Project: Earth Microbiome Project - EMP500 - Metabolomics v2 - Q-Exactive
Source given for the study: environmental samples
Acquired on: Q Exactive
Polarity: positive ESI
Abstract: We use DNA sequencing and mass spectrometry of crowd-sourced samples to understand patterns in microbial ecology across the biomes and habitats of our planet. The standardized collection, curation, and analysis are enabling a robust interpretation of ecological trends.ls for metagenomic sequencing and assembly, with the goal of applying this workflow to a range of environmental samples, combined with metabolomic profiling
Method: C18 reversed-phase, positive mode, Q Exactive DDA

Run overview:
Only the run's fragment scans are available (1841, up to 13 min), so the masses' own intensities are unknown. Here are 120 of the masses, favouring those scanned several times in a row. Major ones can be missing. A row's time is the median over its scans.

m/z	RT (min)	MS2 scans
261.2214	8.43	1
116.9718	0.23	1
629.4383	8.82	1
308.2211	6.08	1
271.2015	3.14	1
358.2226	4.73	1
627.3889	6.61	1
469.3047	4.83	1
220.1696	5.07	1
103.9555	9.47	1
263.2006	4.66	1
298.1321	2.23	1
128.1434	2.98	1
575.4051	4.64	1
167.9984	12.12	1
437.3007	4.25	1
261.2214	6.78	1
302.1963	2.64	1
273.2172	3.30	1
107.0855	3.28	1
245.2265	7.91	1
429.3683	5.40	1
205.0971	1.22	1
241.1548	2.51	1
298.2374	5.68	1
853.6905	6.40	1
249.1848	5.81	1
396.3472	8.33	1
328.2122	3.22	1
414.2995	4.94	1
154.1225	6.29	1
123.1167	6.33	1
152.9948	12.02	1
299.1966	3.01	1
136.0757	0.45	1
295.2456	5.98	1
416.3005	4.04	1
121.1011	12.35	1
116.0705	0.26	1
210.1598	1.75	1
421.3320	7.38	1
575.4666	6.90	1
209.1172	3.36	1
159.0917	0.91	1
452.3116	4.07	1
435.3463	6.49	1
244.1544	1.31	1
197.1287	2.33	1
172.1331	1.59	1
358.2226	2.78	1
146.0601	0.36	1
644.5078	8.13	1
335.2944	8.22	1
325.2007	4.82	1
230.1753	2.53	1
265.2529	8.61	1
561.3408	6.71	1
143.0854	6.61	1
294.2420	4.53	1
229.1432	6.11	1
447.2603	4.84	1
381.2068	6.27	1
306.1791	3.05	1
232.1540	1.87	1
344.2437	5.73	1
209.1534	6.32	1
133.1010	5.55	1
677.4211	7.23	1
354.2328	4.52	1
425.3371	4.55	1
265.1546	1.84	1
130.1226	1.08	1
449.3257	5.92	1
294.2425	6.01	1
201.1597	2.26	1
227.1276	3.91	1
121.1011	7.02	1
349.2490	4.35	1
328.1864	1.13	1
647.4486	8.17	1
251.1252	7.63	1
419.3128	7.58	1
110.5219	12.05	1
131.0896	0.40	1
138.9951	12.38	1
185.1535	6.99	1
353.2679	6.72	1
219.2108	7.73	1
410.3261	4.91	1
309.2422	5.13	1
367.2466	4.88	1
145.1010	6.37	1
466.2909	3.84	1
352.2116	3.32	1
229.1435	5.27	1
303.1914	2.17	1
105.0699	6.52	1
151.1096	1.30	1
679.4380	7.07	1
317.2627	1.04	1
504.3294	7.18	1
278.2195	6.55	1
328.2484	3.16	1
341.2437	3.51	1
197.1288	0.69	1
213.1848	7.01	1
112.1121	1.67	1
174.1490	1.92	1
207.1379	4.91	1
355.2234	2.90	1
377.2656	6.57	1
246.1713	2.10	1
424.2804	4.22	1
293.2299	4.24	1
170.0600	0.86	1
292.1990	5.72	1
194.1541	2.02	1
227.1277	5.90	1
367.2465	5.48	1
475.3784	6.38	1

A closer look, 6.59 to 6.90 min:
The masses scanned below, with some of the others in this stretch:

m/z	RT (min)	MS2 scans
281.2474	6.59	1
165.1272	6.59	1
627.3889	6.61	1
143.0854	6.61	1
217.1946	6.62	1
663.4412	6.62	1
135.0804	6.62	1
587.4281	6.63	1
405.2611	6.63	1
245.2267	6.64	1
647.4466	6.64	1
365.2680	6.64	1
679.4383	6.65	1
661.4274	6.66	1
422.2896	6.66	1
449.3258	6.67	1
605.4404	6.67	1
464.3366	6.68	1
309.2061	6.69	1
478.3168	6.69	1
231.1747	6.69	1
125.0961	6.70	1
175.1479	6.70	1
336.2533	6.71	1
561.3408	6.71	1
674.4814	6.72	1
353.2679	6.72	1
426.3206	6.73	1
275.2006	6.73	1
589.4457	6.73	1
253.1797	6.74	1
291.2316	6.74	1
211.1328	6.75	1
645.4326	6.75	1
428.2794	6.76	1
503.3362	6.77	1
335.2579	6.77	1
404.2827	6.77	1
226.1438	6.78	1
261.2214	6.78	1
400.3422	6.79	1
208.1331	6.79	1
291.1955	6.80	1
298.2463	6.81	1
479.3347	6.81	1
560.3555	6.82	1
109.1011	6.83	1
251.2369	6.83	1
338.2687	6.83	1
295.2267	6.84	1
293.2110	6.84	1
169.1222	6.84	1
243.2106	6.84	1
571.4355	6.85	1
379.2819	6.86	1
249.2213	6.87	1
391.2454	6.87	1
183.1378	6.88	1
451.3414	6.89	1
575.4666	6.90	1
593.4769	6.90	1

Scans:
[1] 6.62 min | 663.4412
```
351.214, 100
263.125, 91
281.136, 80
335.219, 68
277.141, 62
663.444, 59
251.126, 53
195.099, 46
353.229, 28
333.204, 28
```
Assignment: Likely formula C36H64O9 ([M+Na]+, ion C36H64NaO9+). Confidence 0.76.
Peak formulas, by exact mass: 663.444 = C36H64NaO9+ (precursor) | 353.229 = C18H34NaO5+ | 351.214 = C18H32NaO5+ | 335.219 = C18H32NaO4+ | 333.204 = C18H30NaO4+ | 281.136 = C13H22NaO5+ | 277.141 = C14H22NaO4+ | 263.125 = C13H20NaO4+ | 251.126 = C12H20NaO4+ | 195.099 = C9H16NaO3+

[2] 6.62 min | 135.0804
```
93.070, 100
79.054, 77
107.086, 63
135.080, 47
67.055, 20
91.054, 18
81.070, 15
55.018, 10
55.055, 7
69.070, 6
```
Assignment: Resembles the [M+H]+ spectrum of Benzyl alcohol (OCc1ccccc1, m/z 109.0648); the precursor differs by +C2H2. Likely C9H10O, observed as [M+H]+. Most simply C2H2 more (two carbons and a double bond), position undetermined. The link is tentative.
Peak formulas, by exact mass: 135.080 = C9H11O+ (precursor) | 107.086 = C8H11+ (loss of CO) | 93.070 = C7H9+ (loss of C2H2O) | 91.054 = C7H7+ (loss of C2H4O) | 81.070 = C6H9+ (loss of C3H2O) | 79.054 = C6H7+ (loss of C3H4O) | 69.070 = C5H9+ (loss of C4H2O) | 67.055 = C5H7+ (loss of C4H4O) | 55.055 = C4H7+ (loss of C5H4O)

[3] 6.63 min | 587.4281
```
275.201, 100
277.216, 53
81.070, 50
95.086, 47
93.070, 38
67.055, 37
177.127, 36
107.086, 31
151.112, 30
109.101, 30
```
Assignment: Ion formula probably C36H59O6+. Confidence 0.59.
Peak formulas, by exact mass: 277.216 = C18H29O2+ | 275.201 = C18H27O2+ | 177.127 = C12H17O+ | 151.112 = C10H15O+ | 109.101 = C8H13+ | 107.086 = C8H11+ | 95.086 = C7H11+ | 93.070 = C7H9+ | 81.070 = C6H9+ | 67.055 = C5H7+

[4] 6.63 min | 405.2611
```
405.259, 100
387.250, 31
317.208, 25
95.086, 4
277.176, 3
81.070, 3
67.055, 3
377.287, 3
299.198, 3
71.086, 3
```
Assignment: Mass differences fit H2O to 387.250. Fragments with one fitting formula: 95.086 C7H11+, 81.070 C6H9+, 71.086 C5H11+, 67.055 C5H7+. Candidate ion formulas, none certain: C22H38NaO5+ 0.44.

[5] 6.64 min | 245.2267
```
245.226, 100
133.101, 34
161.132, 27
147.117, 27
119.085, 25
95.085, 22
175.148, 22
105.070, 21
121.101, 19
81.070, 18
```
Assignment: The ion is C18H29+. Confidence 1.00.
Peak formulas, by exact mass: 245.226 = C18H29+ (precursor) | 175.148 = C13H19+ (loss of C5H10) | 161.132 = C12H17+ (loss of C6H12) | 147.117 = C11H15+ (loss of C7H14) | 119.085 = C9H11+ (loss of C9H18) | 105.070 = C8H9+ (loss of C10H20) | 95.085 = C7H11+ (loss of C11H18) | 81.070 = C6H9+ (loss of C12H20)

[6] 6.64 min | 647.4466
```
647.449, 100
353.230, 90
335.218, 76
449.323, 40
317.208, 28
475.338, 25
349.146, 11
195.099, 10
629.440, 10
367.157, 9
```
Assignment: Unknown.

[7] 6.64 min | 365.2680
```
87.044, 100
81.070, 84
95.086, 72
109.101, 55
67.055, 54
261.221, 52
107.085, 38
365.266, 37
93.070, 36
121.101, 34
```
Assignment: Likely formula C20H38O4 ([M+Na]+, ion C20H38NaO4+). Confidence 0.84.
Candidates for C20H38O4 [M+Na]+, with the chance of each: 12-acetyloxyoctadecanoic acid, CCCCCCC(CCCCCCCCCCC(=O)O)OC(C)=O, p=0.06 | 9-acetyloxyoctadecanoic acid, CCCCCCCCCC(CCCCCCCC(=O)O)OC(C)=O, p=0.06 | 8-acetyloxyoctadecanoic acid, CCCCCCCCCCC(CCCCCCC(=O)O)OC(C)=O, p=0.05 | 10-acetyloxyoctadecanoic acid, CCCCCCCCC(CCCCCCCCC(=O)O)OC(C)=O, p=0.05 | something else, p=0.78
Peak formulas, by exact mass: 365.266 = C20H38NaO4+ (precursor) | 261.221 = C18H29O+ | 109.101 = C8H13+ | 107.085 = C8H11+ | 95.086 = C7H11+ | 93.070 = C7H9+ | 87.044 = C4H7O2+ | 81.070 = C6H9+ | 67.055 = C5H7+

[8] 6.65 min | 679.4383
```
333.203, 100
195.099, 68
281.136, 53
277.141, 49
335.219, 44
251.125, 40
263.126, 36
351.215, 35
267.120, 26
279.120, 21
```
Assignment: Candidate ion formulas, none certain: C36H64NaO10+ 0.31.

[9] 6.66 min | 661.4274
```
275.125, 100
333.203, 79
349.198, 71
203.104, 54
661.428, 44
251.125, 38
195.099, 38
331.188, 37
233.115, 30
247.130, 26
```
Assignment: Unassigned.

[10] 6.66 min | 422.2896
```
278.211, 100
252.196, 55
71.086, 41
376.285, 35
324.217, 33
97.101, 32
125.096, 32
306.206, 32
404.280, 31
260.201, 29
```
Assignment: Likely formula C24H39NO5 ([M+H]+, ion C24H40NO5+). Confidence 0.98.
Peak formulas, by exact mass: 404.280 = C24H38NO4+ (loss of H2O) | 376.285 = C23H38NO3+ (loss of CH2O2) | 324.217 = C18H30NO4+ (loss of C6H10O) | 306.206 = C18H28NO3+ (loss of C6H12O2) | 278.211 = C17H28NO2+ (loss of C7H12O3) | 260.201 = C17H26NO+ (loss of C7H14O4) | 252.196 = C15H26NO2+ (loss of C9H14O3) | 125.096 = C8H13O+ | 97.101 = C7H13+ | 71.086 = C5H11+

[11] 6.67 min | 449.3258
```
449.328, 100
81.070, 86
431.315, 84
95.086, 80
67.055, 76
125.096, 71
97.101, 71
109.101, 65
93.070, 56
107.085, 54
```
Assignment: Ion formula probably C27H45O5+. Confidence 0.69.
Peak formulas, by exact mass: 449.328 = C27H45O5+ (precursor) | 431.315 = C27H43O4+ (loss of H2O) | 125.096 = C8H13O+ | 109.101 = C8H13+ | 107.085 = C8H11+ | 97.101 = C7H13+ | 95.086 = C7H11+ | 93.070 = C7H9+ | 81.070 = C6H9+ | 67.055 = C5H7+

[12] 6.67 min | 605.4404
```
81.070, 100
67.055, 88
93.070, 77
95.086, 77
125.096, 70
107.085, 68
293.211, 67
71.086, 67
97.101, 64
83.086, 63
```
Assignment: The ion is C36H61O7+. Confidence 0.93.
Peak formulas, by exact mass: 293.211 = C18H29O3+ | 125.096 = C8H13O+ | 107.085 = C8H11+ | 97.101 = C7H13+ | 95.086 = C7H11+ | 93.070 = C7H9+ | 83.086 = C6H11+ | 81.070 = C6H9+ | 71.086 = C5H11+ | 67.055 = C5H7+

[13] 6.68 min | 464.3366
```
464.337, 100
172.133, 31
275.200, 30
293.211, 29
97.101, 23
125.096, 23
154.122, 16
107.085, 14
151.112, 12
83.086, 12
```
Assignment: Ion formula probably C27H46NO5+. Confidence 0.74.
Peak formulas, by exact mass: 464.337 = C27H46NO5+ (precursor) | 293.211 = C18H29O3+ (loss of C9H17NO2) | 275.200 = C18H27O2+ (loss of C9H19NO3) | 172.133 = C9H18NO2+ | 154.122 = C9H16NO+ | 151.112 = C10H15O+ | 125.096 = C8H13O+ | 107.085 = C8H11+ | 97.101 = C7H13+ | 83.086 = C6H11+

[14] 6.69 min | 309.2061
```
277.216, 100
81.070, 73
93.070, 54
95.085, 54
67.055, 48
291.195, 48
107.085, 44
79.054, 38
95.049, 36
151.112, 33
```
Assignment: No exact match. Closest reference: FA 18:3;O ([M+H]+ 295.2268), shifted by +13.9793 (+O -H2). Formula C18H28O4, [M+H]+. Likely change: CH2 oxidized to a carbonyl. The link is tentative.
Peak formulas, by exact mass: 291.195 = C18H27O3+ (loss of H2O) | 151.112 = C10H15O+ (loss of C8H14O3) | 107.085 = C8H11+ | 95.085 = C7H11+ | 95.049 = C6H7O+ | 93.070 = C7H9+ | 81.070 = C6H9+ | 79.054 = C6H7+ | 67.055 = C5H7+

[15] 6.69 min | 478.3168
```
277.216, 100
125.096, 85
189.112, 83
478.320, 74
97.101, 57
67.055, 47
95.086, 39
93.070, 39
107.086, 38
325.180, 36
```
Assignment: Candidate ion formulas, none certain: C27H44NO6+ 0.84. Under C27H44NO6+: assigned ions: 277.216 C18H29O2+, 189.112 C9H17O4+, 125.096 C8H13O+, 107.086 C8H11+, 97.101 C7H13+, 95.086 C7H11+, 93.070 C7H9+, 67.055 C5H7+.

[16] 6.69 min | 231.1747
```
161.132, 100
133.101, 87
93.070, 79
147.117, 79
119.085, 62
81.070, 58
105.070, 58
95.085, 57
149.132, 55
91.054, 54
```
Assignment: The ion is C16H23O+. Confidence 1.00.
Peak formulas, by exact mass: 161.132 = C12H17+ (loss of C4H6O) | 149.132 = C11H17+ (loss of C5H6O) | 147.117 = C11H15+ (loss of C5H8O) | 119.085 = C9H11+ (loss of C7H12O) | 105.070 = C8H9+ (loss of C8H14O) | 95.085 = C7H11+ (loss of C9H12O) | 93.070 = C7H9+ (loss of C9H14O) | 91.054 = C7H7+ (loss of C9H16O) | 81.070 = C6H9+ (loss of C10H14O)

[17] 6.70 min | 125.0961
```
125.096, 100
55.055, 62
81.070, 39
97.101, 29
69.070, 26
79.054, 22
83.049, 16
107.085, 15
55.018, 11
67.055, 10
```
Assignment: The ion is C8H13O+. Confidence 1.00.
Peak formulas, by exact mass: 125.096 = C8H13O+ (precursor) | 107.085 = C8H11+ (loss of H2O) | 97.101 = C7H13+ (loss of CO) | 83.049 = C5H7O+ (loss of C3H6) | 81.070 = C6H9+ (loss of C2H4O) | 79.054 = C6H7+ (loss of C2H6O) | 69.070 = C5H9+ (loss of C3H4O) | 67.055 = C5H7+ (loss of C3H6O) | 55.055 = C4H7+ (loss of C4H6O) | 55.018 = C3H3O+ (loss of C5H10)

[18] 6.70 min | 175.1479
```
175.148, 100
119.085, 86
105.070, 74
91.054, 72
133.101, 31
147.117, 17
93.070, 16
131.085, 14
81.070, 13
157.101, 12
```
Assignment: The ion is C13H19+. Confidence 0.99.
Peak formulas, by exact mass: 175.148 = C13H19+ (precursor) | 147.117 = C11H15+ (loss of C2H4) | 131.085 = C10H11+ (loss of C3H8) | 119.085 = C9H11+ (loss of C4H8) | 105.070 = C8H9+ (loss of C5H10) | 93.070 = C7H9+ (loss of C6H10) | 91.054 = C7H7+ (loss of C6H12) | 81.070 = C6H9+ (loss of C7H10)

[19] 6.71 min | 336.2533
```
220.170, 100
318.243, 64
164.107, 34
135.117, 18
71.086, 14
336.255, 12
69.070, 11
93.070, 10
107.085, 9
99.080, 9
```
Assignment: Likely formula C20H33NO3 ([M+H]+, ion C20H34NO3+). Confidence 0.99.
Candidates for C20H33NO3 [M+H]+, with the chance of each: CCCCCc1ccc(C(=O)CCCCCCCCCC(=O)O)[nH]1 (in silico), p=0.12 | something else, p=0.88
Peak formulas, by exact mass: 336.255 = C20H34NO3+ (precursor) | 318.243 = C20H32NO2+ (loss of H2O) | 220.170 = C14H22NO+ (loss of C6H12O2) | 164.107 = C10H14NO+ (loss of C10H20O2) | 135.117 = C10H15+ | 107.085 = C8H11+ | 99.080 = C6H11O+ | 93.070 = C7H9+ | 71.086 = C5H11+ | 69.070 = C5H9+

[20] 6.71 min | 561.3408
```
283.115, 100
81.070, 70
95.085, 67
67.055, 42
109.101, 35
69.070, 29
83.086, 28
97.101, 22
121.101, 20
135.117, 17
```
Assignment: Ion formula probably C30H50NaO8+. The call may need more than this one scan. Confidence 0.57.
Peak formulas, by exact mass: 283.115 = C12H20NaO6+ | 135.117 = C10H15+ | 109.101 = C8H13+ | 97.101 = C7H13+ | 95.085 = C7H11+ | 83.086 = C6H11+ | 81.070 = C6H9+ | 69.070 = C5H9+ | 67.055 = C5H7+

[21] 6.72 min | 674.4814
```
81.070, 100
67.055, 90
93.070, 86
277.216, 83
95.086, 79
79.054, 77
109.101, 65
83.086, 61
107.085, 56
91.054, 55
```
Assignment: Fragments with one fitting formula: 109.101 C8H13+, 107.085 C8H11+, 95.086 C7H11+, 93.070 C7H9+, 91.054 C7H7+, 83.086 C6H11+, 81.070 C6H9+, 79.054 C6H7+, 67.055 C5H7+. Commonly read as 91.054 (benzyl or tropylium), though other structures fit. Candidate ion formulas, none certain: C36H68NO10+ 0.21.

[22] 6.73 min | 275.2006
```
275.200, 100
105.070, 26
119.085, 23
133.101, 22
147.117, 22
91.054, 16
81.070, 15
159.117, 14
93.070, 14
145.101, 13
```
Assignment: The ion is C18H27O2+. Confidence 1.00. Class: Fatty Acyls. Possibly formed in the source.
Peak formulas, by exact mass: 275.200 = C18H27O2+ (precursor) | 159.117 = C12H15+ (loss of C6H12O2) | 147.117 = C11H15+ (loss of C7H12O2) | 145.101 = C11H13+ (loss of C7H14O2) | 119.085 = C9H11+ (loss of C9H16O2) | 105.070 = C8H9+ (loss of C10H18O2) | 93.070 = C7H9+ (loss of C11H18O2) | 91.054 = C7H7+ (loss of C11H20O2) | 81.070 = C6H9+ (loss of C12H18O2)

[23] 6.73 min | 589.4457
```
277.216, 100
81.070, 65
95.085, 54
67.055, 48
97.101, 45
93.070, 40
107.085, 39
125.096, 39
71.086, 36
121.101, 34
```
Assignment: The ion is C36H61O6+. Confidence 0.99.
Peak formulas, by exact mass: 277.216 = C18H29O2+ | 125.096 = C8H13O+ | 107.085 = C8H11+ | 97.101 = C7H13+ | 95.085 = C7H11+ | 93.070 = C7H9+ | 81.070 = C6H9+ | 71.086 = C5H11+ | 67.055 = C5H7+

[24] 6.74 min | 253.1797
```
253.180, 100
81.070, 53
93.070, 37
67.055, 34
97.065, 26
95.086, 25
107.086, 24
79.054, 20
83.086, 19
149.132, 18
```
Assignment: The ion is C15H25O3+. Confidence 1.00.
Peak formulas, by exact mass: 253.180 = C15H25O3+ (precursor) | 149.132 = C11H17+ (loss of C4H8O3) | 107.086 = C8H11+ (loss of C7H14O3) | 97.065 = C6H9O+ (loss of C9H16O2) | 95.086 = C7H11+ (loss of C8H14O3) | 93.070 = C7H9+ (loss of C8H16O3) | 83.086 = C6H11+ (loss of C9H14O3) | 81.070 = C6H9+ (loss of C9H16O3) | 79.054 = C6H7+ (loss of C9H18O3) | 67.055 = C5H7+ (loss of C10H18O3)

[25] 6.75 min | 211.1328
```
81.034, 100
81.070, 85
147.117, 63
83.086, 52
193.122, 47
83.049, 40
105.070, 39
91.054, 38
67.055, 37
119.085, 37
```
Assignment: The ion is C12H19O3+. Confidence 1.00.
Peak formulas, by exact mass: 193.122 = C12H17O2+ (loss of H2O) | 147.117 = C11H15+ (loss of CH2O2 + H2O) | 119.085 = C9H11+ (loss of C3H8O3) | 105.070 = C8H9+ (loss of C4H10O3) | 91.054 = C7H7+ (loss of C5H12O3) | 83.086 = C6H11+ (loss of C6H8O3) | 83.049 = C5H7O+ (loss of C7H12O2) | 81.070 = C6H9+ (loss of C6H10O3) | 81.034 = C5H5O+ (loss of C7H14O2) | 67.055 = C5H7+ (loss of C7H12O3)

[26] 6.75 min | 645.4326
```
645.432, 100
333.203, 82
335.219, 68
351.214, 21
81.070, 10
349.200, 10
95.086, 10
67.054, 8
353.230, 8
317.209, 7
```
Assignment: Likely formula C36H62O8 ([M+Na]+, ion C36H62NaO8+). Confidence 0.93.
Candidates for C36H62O8 [M+Na]+, with the chance of each: CCCCCC1OC1CC1OC1CCCCCCCC(=O)OOC(=O)CCCCCCCC1OC1CC1OC1CCCCC (in silico), p=0.07 | CCCCCC(=CCC=CCCCCCCCC(=O)OC(CCCCCCC=CCC=C(CCCCC)OO)C(=O)O)OO, p=0.05 | CCCCCC(C=CC=CCCCCCCCC(=O)OOC(=O)CCCCCCCC=CC=CC(CCCCC)OO)OO (in silico), p=0.03 | something else, p=0.85
Peak formulas, by exact mass: 645.432 = C36H62NaO8+ (precursor) | 353.230 = C18H34NaO5+ | 351.214 = C18H32NaO5+ | 349.200 = C20H29O5+ | 335.219 = C18H32NaO4+ | 333.203 = C18H30NaO4+ | 317.209 = C18H30NaO3+ | 95.086 = C7H11+ | 81.070 = C6H9+ | 67.054 = C5H7+

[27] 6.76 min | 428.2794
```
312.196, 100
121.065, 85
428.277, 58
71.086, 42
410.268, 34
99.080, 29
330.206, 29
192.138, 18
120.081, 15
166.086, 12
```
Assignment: Ion formula probably C26H38NO4+. Confidence 0.70.
Peak formulas, by exact mass: 428.277 = C26H38NO4+ (precursor) | 410.268 = C26H36NO3+ (loss of H2O) | 330.206 = C20H28NO3+ (loss of C6H10O) | 312.196 = C20H26NO2+ (loss of C6H12O2) | 192.138 = C12H18NO+ | 166.086 = C9H12NO2+ | 121.065 = C8H9O+ | 120.081 = C8H10N+ | 99.080 = C6H11O+ | 71.086 = C5H11+

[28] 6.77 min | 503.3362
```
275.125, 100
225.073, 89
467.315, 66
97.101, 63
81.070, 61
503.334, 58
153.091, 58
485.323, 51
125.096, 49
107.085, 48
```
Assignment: The ion is C30H47O6+. Confidence 0.92.
Peak formulas, by exact mass: 503.334 = C30H47O6+ (precursor) | 467.315 = C30H43O4+ (loss of 2 H2O) | 153.091 = C9H13O2+ | 125.096 = C8H13O+ | 107.085 = C8H11+ | 97.101 = C7H13+ | 81.070 = C6H9+

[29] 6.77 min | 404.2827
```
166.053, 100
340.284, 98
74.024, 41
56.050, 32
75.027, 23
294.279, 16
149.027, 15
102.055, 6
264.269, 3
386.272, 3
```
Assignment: Likely formula C21H41NO4S ([M+H]+, ion C21H42NO4S+). Confidence 1.00. Class: Carboxylic acids and derivatives.
Candidates for C21H41NO4S [M+H]+, with the chance of each: 2-(hexadecanoylamino)-4-methylsulfinylbutanoic acid, CCCCCCCCCCCCCCCC(=O)NC(CCS(C)=O)C(=O)O (in silico), p=0.16 | something else, p=0.84
Peak formulas, by exact mass: 340.284 = C20H38NO3+ (loss of CH4OS) | 294.279 = C19H36NO+ (loss of C2H6O3S) | 166.053 = C5H12NO3S+ | 149.027 = C5H9O3S+ | 102.055 = C4H8NO2+ | 75.027 = C3H7S+ | 74.024 = C2H4NO2+ | 56.050 = C3H6N+

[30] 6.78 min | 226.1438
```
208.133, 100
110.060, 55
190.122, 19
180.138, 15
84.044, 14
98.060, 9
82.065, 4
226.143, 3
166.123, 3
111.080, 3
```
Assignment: Likely formula C12H19NO3 ([M+H]+, ion C12H20NO3+). Confidence 0.83.
Peak formulas, by exact mass: 226.143 = C12H20NO3+ (precursor) | 208.133 = C12H18NO2+ (loss of H2O) | 190.122 = C12H16NO+ (loss of 2 H2O) | 180.138 = C11H18NO+ (loss of CH2O2) | 110.060 = C6H8NO+ (loss of C6H12O2) | 98.060 = C5H8NO+ (loss of C7H12O2) | 84.044 = C4H6NO+ (loss of C8H14O2)

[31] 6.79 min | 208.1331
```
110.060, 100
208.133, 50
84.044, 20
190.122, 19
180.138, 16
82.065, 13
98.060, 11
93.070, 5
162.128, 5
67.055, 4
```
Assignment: Comes out with scan 30, and together they fit one molecule, C12H19NO3, as [M+H]+ there and [M+H-H2O]+ here. That would make the ion C12H18NO2+.
Peak formulas, by exact mass: 208.133 = C12H18NO2+ (precursor) | 190.122 = C12H16NO+ (loss of H2O) | 180.138 = C11H18NO+ (loss of CO) | 162.128 = C11H16N+ (loss of CH2O2) | 110.060 = C6H8NO+ (loss of C6H10O) | 98.060 = C5H8NO+ (loss of C7H10O) | 93.070 = C7H9+ (loss of C5H9NO2) | 84.044 = C4H6NO+ (loss of C8H12O) | 82.065 = C5H8N+ (loss of C7H10O2) | 67.055 = C5H7+ (loss of C7H11NO2)

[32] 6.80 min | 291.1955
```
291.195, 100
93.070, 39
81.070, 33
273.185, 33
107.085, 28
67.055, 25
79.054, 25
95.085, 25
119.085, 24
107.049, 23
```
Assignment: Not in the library, but it fragments like FA 18:4 offset by +13.9793 = +O -H2. So [M+H]+ of C18H26O3. Likely change: CH2 oxidized to a carbonyl. The formula is firmer than the structure.
Peak formulas, by exact mass: 291.195 = C18H27O3+ (precursor) | 273.185 = C18H25O2+ (loss of H2O) | 119.085 = C9H11+ (loss of C9H16O3) | 107.085 = C8H11+ (loss of C10H16O3) | 107.049 = C7H7O+ (loss of C11H20O2) | 95.085 = C7H11+ (loss of C11H16O3) | 93.070 = C7H9+ (loss of C11H18O3) | 81.070 = C6H9+ | 79.054 = C6H7+ | 67.055 = C5H7+

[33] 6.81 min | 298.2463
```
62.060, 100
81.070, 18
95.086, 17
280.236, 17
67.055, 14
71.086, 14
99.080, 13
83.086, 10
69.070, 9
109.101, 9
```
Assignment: Ion formula probably C18H33O3+. What was isolated is the M+1 isotope of that ion.

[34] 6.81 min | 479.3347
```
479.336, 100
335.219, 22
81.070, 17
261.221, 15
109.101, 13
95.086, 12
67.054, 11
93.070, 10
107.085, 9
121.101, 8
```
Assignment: Ion formula probably C26H48NaO6+. This ion alone may not settle the call. Confidence 0.87.
Peak formulas, by exact mass: 479.336 = C26H48NaO6+ (precursor) | 335.219 = C18H32NaO4+ (loss of C8H16O2) | 261.221 = C18H29O+ | 109.101 = C8H13+ | 107.085 = C8H11+ | 95.086 = C7H11+ | 93.070 = C7H9+ | 81.070 = C6H9+ | 67.054 = C5H7+

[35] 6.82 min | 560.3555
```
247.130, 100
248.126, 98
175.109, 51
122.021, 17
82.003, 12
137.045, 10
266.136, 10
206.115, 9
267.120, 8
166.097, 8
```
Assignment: Candidate ion formulas, none certain: C30H51NNaO7+ 0.22.

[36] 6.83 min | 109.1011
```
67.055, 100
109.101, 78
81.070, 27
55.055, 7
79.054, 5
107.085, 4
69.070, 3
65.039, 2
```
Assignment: The ion is C8H13+. Possibly formed in the source. Confidence 1.00.
Peak formulas, by exact mass: 109.101 = C8H13+ (precursor) | 81.070 = C6H9+ (loss of C2H4) | 79.054 = C6H7+ (loss of C2H6) | 67.055 = C5H7+ (loss of C3H6) | 55.055 = C4H7+ (loss of C4H6)

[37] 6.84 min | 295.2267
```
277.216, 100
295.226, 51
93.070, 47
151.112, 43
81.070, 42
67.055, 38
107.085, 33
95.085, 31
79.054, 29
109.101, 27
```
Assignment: The ion is C18H31O3+. Possibly formed in the source. Confidence 1.00.
Peak formulas, by exact mass: 295.226 = C18H31O3+ (precursor) | 277.216 = C18H29O2+ (loss of H2O) | 151.112 = C10H15O+ (loss of C8H16O2) | 109.101 = C8H13+ (loss of C10H18O3) | 107.085 = C8H11+ (loss of C10H20O3) | 95.085 = C7H11+ | 93.070 = C7H9+ | 81.070 = C6H9+ | 79.054 = C6H7+ | 67.055 = C5H7+

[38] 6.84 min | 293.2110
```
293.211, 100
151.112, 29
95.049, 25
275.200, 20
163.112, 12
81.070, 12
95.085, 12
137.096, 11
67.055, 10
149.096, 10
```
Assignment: The ion is C18H29O3+. Confidence 1.00.
Peak formulas, by exact mass: 293.211 = C18H29O3+ (precursor) | 275.200 = C18H27O2+ (loss of H2O) | 163.112 = C11H15O+ (loss of C7H14O2) | 151.112 = C10H15O+ (loss of C8H14O2) | 149.096 = C10H13O+ (loss of C8H16O2) | 137.096 = C9H13O+ (loss of C9H16O2) | 95.085 = C7H11+ (loss of C11H18O3) | 95.049 = C6H7O+ (loss of C12H22O2) | 81.070 = C6H9+ | 67.055 = C5H7+

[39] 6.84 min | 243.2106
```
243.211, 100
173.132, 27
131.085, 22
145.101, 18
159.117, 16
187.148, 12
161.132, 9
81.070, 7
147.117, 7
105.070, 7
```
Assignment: The ion is C18H27+. Confidence 1.00.
Peak formulas, by exact mass: 243.211 = C18H27+ (precursor) | 187.148 = C14H19+ (loss of C4H8) | 173.132 = C13H17+ (loss of C5H10) | 161.132 = C12H17+ (loss of C6H10) | 159.117 = C12H15+ (loss of C6H12) | 147.117 = C11H15+ (loss of C7H12) | 145.101 = C11H13+ (loss of C7H14) | 131.085 = C10H11+ (loss of C8H16) | 105.070 = C8H9+ (loss of C10H18) | 81.070 = C6H9+ (loss of C12H18)

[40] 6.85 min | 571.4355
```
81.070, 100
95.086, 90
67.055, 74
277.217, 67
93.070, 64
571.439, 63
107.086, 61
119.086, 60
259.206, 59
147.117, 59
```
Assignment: The ion is C36H59O5+. Confidence 0.95.
Peak formulas, by exact mass: 571.439 = C36H59O5+ (precursor) | 277.217 = C18H29O2+ | 259.206 = C18H27O+ | 147.117 = C11H15+ | 119.086 = C9H11+ | 107.086 = C8H11+ | 95.086 = C7H11+ | 93.070 = C7H9+ | 81.070 = C6H9+ | 67.055 = C5H7+

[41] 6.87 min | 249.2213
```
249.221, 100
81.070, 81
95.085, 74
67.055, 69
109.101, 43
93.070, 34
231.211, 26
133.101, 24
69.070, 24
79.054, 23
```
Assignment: The ion is C17H29O+. Confidence 1.00.
Peak formulas, by exact mass: 249.221 = C17H29O+ (precursor) | 231.211 = C17H27+ (loss of H2O) | 109.101 = C8H13+ (loss of C9H16O) | 95.085 = C7H11+ (loss of C10H18O) | 93.070 = C7H9+ (loss of C10H20O) | 81.070 = C6H9+ (loss of C11H20O) | 79.054 = C6H7+ (loss of C11H22O) | 69.070 = C5H9+ (loss of C12H20O) | 67.055 = C5H7+ (loss of C12H22O)

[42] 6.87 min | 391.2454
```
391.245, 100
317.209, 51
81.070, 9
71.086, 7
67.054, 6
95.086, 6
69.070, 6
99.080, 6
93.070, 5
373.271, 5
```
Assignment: Likely formula C21H36O5 ([M+Na]+, ion C21H36NaO5+). Confidence 0.96.
Peak formulas, by exact mass: 391.245 = C21H36NaO5+ (precursor) | 317.209 = C18H30NaO3+ (loss of C3H6O2) | 99.080 = C6H11O+ | 95.086 = C7H11+ | 93.070 = C7H9+ | 81.070 = C6H9+ | 71.086 = C5H11+ | 69.070 = C5H9+ | 67.054 = C5H7+

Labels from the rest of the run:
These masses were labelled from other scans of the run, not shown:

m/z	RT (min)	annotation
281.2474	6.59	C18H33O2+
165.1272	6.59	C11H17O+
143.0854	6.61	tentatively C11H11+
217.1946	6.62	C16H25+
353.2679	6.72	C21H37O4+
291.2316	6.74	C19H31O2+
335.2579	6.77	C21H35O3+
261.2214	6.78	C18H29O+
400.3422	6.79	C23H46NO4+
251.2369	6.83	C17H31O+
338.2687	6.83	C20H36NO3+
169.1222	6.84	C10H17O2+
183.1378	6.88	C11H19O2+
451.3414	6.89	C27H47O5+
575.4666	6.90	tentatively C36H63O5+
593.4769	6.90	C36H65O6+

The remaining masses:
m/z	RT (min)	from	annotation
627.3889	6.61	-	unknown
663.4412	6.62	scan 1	probably C36H64O9 [M+Na]+
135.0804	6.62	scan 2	probably C9H10O [M+H]+
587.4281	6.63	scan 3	tentatively C36H59O6+
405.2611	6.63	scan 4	unknown
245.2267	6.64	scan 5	C18H29+
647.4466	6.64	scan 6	unknown
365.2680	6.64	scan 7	probably C20H38O4 [M+Na]+
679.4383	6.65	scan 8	unknown
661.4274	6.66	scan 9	unknown
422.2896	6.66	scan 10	probably C24H39NO5 [M+H]+
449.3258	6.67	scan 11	tentatively C27H45O5+
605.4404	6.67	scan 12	C36H61O7+
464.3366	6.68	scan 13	tentatively C27H46NO5+
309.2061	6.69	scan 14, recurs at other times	probably C18H28O4 [M+H]+ (perhaps background, or a peak's tail)
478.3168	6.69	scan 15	unknown
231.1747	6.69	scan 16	C16H23O+
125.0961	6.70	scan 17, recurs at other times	C8H13O+ (perhaps background, or a peak's tail)
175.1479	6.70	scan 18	C13H19+
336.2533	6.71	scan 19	probably C20H33NO3 [M+H]+
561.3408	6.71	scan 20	tentatively C30H50NaO8+
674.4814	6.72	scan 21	unknown
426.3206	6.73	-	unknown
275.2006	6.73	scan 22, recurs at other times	C18H27O2+ (perhaps background, or a peak's tail)
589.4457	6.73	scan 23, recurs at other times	C36H61O6+ (perhaps background, or a peak's tail)
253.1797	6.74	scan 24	C15H25O3+
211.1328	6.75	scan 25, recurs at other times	C12H19O3+ (perhaps background, or a peak's tail)
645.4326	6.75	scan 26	probably C36H62O8 [M+Na]+
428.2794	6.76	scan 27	tentatively C26H38NO4+
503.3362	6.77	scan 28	C30H47O6+
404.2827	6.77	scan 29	probably C21H41NO4S [M+H]+
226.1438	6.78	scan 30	probably C12H19NO3 [M+H]+
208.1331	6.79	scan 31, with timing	probably [M+H-H2O]+ of the molecule that gives 226.1438 (C12H19NO3)
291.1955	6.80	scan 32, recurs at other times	probably C18H26O3 [M+H]+ (perhaps background, or a peak's tail)
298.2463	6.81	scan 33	perhaps an isotope peak of C18H33O3+
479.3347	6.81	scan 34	tentatively C26H48NaO6+
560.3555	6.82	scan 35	unknown
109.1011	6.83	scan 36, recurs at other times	C8H13+ (perhaps background, or a peak's tail)
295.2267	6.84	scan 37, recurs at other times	C18H31O3+ (perhaps background, or a peak's tail)
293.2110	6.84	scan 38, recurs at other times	C18H29O3+ (perhaps background, or a peak's tail)
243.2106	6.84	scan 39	C18H27+
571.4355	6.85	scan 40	C36H59O5+
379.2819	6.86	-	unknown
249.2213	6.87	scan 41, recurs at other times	C17H29O+ (perhaps background, or a peak's tail)
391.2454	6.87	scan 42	probably C21H36O5 [M+Na]+

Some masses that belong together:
- At 6.78 min, 2 masses probably come from one molecule, C12H19NO3: 226.1438 [M+H]+ and 208.1331 [M+H-H2O]+.